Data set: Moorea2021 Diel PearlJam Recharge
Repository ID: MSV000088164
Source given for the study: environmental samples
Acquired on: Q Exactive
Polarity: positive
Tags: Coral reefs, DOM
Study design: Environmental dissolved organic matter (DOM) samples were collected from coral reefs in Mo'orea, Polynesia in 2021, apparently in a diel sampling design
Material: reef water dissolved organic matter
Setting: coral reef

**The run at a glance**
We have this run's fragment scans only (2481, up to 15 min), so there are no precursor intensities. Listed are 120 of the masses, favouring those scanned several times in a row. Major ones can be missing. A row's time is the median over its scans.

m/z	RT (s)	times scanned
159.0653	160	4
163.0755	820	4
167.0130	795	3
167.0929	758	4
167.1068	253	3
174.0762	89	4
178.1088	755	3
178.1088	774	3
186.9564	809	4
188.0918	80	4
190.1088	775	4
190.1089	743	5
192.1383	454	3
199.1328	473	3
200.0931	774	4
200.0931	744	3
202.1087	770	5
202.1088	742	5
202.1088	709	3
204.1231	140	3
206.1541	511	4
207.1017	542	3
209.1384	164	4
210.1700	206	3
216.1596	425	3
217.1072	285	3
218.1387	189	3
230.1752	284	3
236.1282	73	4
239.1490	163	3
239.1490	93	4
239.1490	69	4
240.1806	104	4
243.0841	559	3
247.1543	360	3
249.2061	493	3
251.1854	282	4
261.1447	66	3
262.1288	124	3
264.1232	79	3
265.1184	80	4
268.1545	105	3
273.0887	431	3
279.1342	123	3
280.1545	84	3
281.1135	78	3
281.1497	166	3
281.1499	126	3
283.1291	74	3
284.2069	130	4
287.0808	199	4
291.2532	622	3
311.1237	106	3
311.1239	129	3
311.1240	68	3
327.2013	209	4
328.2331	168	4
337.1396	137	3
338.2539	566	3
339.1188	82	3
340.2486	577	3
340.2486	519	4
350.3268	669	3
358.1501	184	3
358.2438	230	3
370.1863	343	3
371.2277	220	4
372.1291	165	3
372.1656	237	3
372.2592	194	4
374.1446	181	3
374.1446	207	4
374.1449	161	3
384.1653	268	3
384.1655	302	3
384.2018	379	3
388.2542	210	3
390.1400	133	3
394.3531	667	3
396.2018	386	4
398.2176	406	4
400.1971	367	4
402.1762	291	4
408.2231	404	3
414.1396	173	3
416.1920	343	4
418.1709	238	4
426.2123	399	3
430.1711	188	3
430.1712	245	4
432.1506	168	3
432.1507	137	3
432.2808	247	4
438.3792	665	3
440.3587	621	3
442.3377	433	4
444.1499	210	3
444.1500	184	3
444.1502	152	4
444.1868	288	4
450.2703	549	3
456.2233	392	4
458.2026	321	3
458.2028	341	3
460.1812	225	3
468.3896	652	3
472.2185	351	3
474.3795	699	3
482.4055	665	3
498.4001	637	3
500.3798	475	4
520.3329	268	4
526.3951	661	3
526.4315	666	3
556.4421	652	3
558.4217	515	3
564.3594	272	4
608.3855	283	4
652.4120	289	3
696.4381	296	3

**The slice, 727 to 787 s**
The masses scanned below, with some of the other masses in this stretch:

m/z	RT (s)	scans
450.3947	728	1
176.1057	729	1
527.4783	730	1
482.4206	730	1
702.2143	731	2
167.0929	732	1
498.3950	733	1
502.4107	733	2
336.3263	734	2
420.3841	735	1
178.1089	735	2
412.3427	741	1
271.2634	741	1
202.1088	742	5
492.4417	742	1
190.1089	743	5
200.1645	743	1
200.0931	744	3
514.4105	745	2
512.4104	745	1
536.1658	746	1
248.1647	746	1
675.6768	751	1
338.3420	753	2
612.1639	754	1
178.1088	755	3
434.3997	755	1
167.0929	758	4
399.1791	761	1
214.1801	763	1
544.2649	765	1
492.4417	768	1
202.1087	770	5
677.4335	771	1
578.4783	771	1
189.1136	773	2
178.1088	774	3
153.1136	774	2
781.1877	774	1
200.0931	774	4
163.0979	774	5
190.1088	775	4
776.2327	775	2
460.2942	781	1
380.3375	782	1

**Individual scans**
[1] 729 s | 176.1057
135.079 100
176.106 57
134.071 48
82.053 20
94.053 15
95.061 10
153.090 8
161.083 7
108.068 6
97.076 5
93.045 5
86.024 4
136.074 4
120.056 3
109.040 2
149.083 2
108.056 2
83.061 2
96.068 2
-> Fragments with one fitting formula: 161.083 C8H9N4+, 134.071 C7H8N3+.

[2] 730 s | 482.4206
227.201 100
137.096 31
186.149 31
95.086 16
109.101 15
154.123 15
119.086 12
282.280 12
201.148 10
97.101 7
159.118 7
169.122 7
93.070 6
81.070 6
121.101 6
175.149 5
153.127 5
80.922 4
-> Tentative composition C29H56NO4+. This ion alone may not settle the call.
Peak formulas, by exact mass: 282.280 C18H36NO+ | 227.201 C14H27O2+ | 201.148 C11H21O3+ | 186.149 C10H20NO2+ | 169.122 C10H17O2+ | 154.123 C9H16NO+ | 153.127 C10H17O+ | 137.096 C9H13O+ | 121.101 C9H13+ | 119.086 C9H11+ | 109.101 C8H13+ | 97.101 C7H13+ | 95.086 C7H11+ | 93.070 C7H9+ | 81.070 C6H9+

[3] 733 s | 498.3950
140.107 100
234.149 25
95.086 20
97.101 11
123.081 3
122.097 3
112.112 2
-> Ion formula C32H52NO3+; adduct and structure open.
Peak formulas, by exact mass: 234.149 C14H20NO2+ | 140.107 C8H14NO+ | 97.101 C7H13+ | 95.086 C7H11+

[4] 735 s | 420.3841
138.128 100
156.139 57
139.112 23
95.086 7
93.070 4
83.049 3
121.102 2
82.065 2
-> Ion formula C27H50NO2+; adduct and structure open.
Peak formulas, by exact mass: 156.139 C9H18NO+ | 139.112 C9H15O+ | 138.128 C9H16N+ | 95.086 C7H11+

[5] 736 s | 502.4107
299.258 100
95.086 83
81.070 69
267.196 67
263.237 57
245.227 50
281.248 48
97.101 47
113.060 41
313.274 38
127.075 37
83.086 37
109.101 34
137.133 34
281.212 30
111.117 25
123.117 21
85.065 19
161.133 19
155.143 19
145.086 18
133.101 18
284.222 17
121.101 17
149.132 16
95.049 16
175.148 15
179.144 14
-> C28H56NO6+; most likely C28H52O6 as [M+NH4]+. No structure assigned.
Peak formulas, by exact mass: 313.274 C19H37O3+ | 299.258 C18H35O3+ | 284.222 C16H30NO3+ | 281.248 C18H33O2+ | 267.196 C16H27O3+ | 263.237 C18H31O+ | 245.227 C18H29+ | 179.144 C12H19O+ | 175.148 C13H19+ | 161.133 C12H17+ | 155.143 C10H19O+ | 149.132 C11H17+ | 145.086 C7H13O3+ | 137.133 C10H17+ | 133.101 C10H13+ | 127.075 C7H11O2+ | 123.117 C9H15+ | 121.101 C9H13+ | 113.060 C6H9O2+ | 111.117 C8H15+ | 109.101 C8H13+ | 97.101 C7H13+ | 95.086 C7H11+ | 95.049 C6H7O+ | 85.065 C5H9O+ | 83.086 C6H11+ | 81.070 C6H9+

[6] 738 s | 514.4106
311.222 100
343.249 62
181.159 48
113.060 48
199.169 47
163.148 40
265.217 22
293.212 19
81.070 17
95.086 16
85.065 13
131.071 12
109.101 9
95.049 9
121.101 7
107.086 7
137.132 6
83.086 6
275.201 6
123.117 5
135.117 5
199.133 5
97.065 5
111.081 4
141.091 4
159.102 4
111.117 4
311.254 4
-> Ion formula C29H56NO6+; adduct and structure open.
Peak formulas, by exact mass: 343.249 C19H35O5+ | 311.222 C18H31O4+ | 275.201 C18H27O2+ | 265.217 C17H29O2+ | 199.169 C12H23O2+ | 199.133 C11H19O3+ | 181.159 C12H21O+ | 163.148 C12H19+ | 141.091 C8H13O2+ | 137.132 C10H17+ | 135.117 C10H15+ | 131.071 C6H11O3+ | 123.117 C9H15+ | 121.101 C9H13+ | 113.060 C6H9O2+ | 111.081 C7H11O+ | 109.101 C8H13+ | 107.086 C8H11+ | 97.065 C6H9O+ | 95.086 C7H11+ | 95.049 C6H7O+ | 85.065 C5H9O+ | 83.086 C6H11+ | 81.070 C6H9+

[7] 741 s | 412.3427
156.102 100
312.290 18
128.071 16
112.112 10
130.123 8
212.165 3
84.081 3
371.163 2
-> Ion formula C24H46NO4+; adduct and structure open.
Peak formulas, by exact mass: 312.290 C19H38NO2+ | 156.102 C8H14NO2+ | 130.123 C7H16NO+ | 128.071 C6H10NO2+ | 112.112 C7H14N+

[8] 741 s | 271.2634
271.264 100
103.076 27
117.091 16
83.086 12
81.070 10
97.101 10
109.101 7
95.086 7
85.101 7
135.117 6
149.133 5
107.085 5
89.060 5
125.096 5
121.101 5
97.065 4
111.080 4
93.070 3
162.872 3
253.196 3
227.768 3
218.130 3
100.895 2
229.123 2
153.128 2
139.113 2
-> C17H35O2+; most likely C17H34O2 as [M+H]+. No structure assigned.
Peak formulas, by exact mass: 271.264 C17H35O2+ precursor | 149.133 C11H17+ | 135.117 C10H15+ | 125.096 C8H13O+ | 121.101 C9H13+ | 117.091 C6H13O2+ | 111.080 C7H11O+ | 109.101 C8H13+ | 107.085 C8H11+ | 103.076 C5H11O2+ | 97.101 C7H13+ | 97.065 C6H9O+ | 95.086 C7H11+ | 93.070 C7H9+ | 85.101 C6H13+ | 83.086 C6H11+ | 81.070 C6H9+

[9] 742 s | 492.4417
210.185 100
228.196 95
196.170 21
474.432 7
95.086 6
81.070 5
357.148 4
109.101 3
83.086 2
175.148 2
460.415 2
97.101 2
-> Lipid Cer 31:3;O2 (C31H57NO3, [M+H]+); chains and positions are not fixed.
Peak formulas, by exact mass: 474.432 C31H56NO2+ | 228.196 C13H26NO2+ | 210.185 C13H24NO+ | 196.170 C12H22NO+ | 95.086 C7H11+ | 81.070 C6H9+

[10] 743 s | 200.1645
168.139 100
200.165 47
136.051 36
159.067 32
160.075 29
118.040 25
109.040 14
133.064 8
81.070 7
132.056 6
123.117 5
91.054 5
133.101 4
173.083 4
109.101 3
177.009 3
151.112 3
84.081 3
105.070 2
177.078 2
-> Tentative composition C11H22NO2+. This spectrum alone may not be enough to confirm it.

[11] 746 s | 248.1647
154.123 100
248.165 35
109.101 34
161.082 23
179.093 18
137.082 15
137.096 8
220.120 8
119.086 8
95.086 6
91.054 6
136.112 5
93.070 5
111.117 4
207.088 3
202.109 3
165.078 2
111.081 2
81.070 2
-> Tentative composition C15H22NO2+.
Peak formulas, by exact mass: 248.165 C15H22NO2+ precursor | 154.123 C9H16NO+ | 137.096 C9H13O+ | 136.112 C9H14N+ | 119.086 C9H11+ | 109.101 C8H13+ | 95.086 C7H11+ | 93.070 C7H9+ | 91.054 C7H7+

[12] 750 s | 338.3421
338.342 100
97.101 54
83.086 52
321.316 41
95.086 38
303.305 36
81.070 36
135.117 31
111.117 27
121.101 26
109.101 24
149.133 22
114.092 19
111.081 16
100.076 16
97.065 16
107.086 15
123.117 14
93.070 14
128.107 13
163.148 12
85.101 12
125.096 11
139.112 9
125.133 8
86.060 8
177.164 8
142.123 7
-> Ion formula C22H44NO+; adduct and structure open. Likely class: Fatty Acyls. Possibly formed in the source.
Peak formulas, by exact mass: 338.342 C22H44NO+ precursor | 321.316 C22H41O+ | 303.305 C22H39+ | 177.164 C13H21+ | 163.148 C12H19+ | 149.133 C11H17+ | 142.123 C8H16NO+ | 139.112 C9H15O+ | 135.117 C10H15+ | 128.107 C7H14NO+ | 125.133 C9H17+ | 125.096 C8H13O+ | 123.117 C9H15+ | 121.101 C9H13+ | 114.092 C6H12NO+ | 111.117 C8H15+ | 111.081 C7H11O+ | 109.101 C8H13+ | 107.086 C8H11+ | 100.076 C5H10NO+ | 97.101 C7H13+ | 97.065 C6H9O+ | 95.086 C7H11+ | 93.070 C7H9+ | 86.060 C4H8NO+ | 85.101 C6H13+ | 83.086 C6H11+ | 81.070 C6H9+

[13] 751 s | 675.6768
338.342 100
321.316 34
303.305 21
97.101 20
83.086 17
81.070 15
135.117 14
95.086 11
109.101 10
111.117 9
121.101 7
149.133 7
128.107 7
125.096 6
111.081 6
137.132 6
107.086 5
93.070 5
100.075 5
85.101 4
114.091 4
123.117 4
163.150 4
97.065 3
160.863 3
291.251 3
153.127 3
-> Ion formula C44H87N2O2+; adduct and structure open.
Peak formulas, by exact mass: 338.342 C22H44NO+ | 321.316 C22H41O+ | 303.305 C22H39+ | 149.133 C11H17+ | 137.132 C10H17+ | 135.117 C10H15+ | 128.107 C7H14NO+ | 125.096 C8H13O+ | 121.101 C9H13+ | 114.091 C6H12NO+ | 111.117 C8H15+ | 111.081 C7H11O+ | 109.101 C8H13+ | 107.086 C8H11+ | 100.075 C5H10NO+ | 97.101 C7H13+ | 95.086 C7H11+ | 93.070 C7H9+ | 85.101 C6H13+ | 83.086 C6H11+ | 81.070 C6H9+

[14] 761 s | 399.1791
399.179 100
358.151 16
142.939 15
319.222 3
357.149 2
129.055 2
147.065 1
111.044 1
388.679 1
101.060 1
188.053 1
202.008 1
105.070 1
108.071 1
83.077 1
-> Mass differences fit SO3 to 319.222. Fragments with one fitting formula: 147.065 C6H11O4+, 129.055 C6H9O3+, 111.044 C6H7O2+, 105.070 C8H9+, 101.060 C5H9O2+.

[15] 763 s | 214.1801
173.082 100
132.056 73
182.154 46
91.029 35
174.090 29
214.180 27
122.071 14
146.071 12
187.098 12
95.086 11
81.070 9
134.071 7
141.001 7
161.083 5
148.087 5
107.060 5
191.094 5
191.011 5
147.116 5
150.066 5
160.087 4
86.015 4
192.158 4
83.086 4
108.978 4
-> C12H24NO2+; most likely C12H23NO2 as [M+H]+. No structure assigned. Much of the strong signal is not assigned to this ion.

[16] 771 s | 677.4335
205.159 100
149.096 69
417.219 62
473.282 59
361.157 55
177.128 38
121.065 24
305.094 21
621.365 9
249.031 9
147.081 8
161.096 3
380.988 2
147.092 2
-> C42H62O5P+; most likely C42H61O5P as [M+H]+. No structure assigned.
Possible structures for C42H61O5P [M+H]+ (probability): Cc1cc(CCCOP2(=O)Oc3c(cc(C(C)(C)C)cc3C(C)(C)C)-c3cc(C(C)(C)C)cc(C(C)(C)C)c3O2)cc(C(C)(C)C)c1O 0.18 | something else 0.82
Peak formulas, by exact mass: 473.282 C28H42O4P+ | 417.219 C24H34O4P+ | 361.157 C20H26O4P+ | 305.094 C16H18O4P+ | 249.031 C12H10O4P+ | 205.159 C14H21O+ | 177.128 C12H17O+ | 149.096 C10H13O+ | 147.081 C10H11O+ | 121.065 C8H9O+

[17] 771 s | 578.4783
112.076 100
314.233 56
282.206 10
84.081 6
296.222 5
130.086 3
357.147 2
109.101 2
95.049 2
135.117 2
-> Formula candidates: C35H64NO5+ 0.87. If C35H64NO5+: peaks explained: 314.233 C17H32NO4+, 296.222 C17H30NO3+, 282.206 C16H28NO3+.

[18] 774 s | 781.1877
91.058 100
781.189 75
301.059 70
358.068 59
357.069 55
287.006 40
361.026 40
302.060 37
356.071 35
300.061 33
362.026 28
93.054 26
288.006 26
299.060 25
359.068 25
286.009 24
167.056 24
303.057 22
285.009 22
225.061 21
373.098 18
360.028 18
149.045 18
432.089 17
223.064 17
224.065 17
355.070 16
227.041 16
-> Fragments with one fitting formula: 149.045 C5H9O5+, 93.054 C3H9O3+.

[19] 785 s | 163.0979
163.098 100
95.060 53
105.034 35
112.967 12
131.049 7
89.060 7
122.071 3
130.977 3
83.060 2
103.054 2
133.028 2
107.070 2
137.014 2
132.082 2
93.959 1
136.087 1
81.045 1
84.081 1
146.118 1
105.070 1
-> Ion formula C8H11N4+; adduct and structure open.
Peak formulas, by exact mass: 163.098 C8H11N4+ precursor | 131.049 C7H5N3+• | 122.071 C6H8N3+ | 95.060 C5H7N2+ | 83.060 C4H7N2+

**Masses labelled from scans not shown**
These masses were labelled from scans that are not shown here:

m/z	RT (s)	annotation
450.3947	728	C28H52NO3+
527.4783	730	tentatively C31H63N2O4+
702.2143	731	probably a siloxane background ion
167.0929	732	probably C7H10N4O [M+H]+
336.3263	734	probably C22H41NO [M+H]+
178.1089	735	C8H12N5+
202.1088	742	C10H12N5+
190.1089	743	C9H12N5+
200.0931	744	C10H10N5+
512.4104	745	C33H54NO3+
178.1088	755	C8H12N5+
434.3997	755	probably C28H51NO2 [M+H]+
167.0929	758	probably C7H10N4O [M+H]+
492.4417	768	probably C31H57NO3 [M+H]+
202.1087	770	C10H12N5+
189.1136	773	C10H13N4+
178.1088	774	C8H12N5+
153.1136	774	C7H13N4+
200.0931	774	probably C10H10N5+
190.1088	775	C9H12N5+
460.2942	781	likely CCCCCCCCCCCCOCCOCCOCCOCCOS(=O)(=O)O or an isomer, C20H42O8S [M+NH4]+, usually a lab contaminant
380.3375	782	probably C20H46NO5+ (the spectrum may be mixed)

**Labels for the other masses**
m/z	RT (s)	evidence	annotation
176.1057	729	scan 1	unknown
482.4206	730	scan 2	tentatively C29H56NO4+
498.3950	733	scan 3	C32H52NO3+
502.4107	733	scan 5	probably C28H52O6 [M+NH4]+
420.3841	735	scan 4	C27H50NO2+
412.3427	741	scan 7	C24H46NO4+
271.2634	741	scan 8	probably C17H34O2 [M+H]+
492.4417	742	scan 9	Cer 31:3;O2, C31H57NO3 [M+H]+
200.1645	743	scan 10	tentatively C11H22NO2+
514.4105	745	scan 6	C29H56NO6+
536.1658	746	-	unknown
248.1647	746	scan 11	tentatively C15H22NO2+
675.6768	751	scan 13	C44H87N2O2+
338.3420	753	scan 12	C22H44NO+
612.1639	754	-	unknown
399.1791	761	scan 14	unknown
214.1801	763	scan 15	probably C12H23NO2 [M+H]+ (the spectrum may be mixed)
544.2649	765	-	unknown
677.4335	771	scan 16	probably C42H61O5P [M+H]+
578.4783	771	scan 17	unknown
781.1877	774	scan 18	unknown
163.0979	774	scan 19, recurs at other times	C8H11N4+ (perhaps background, or a peak's tail)
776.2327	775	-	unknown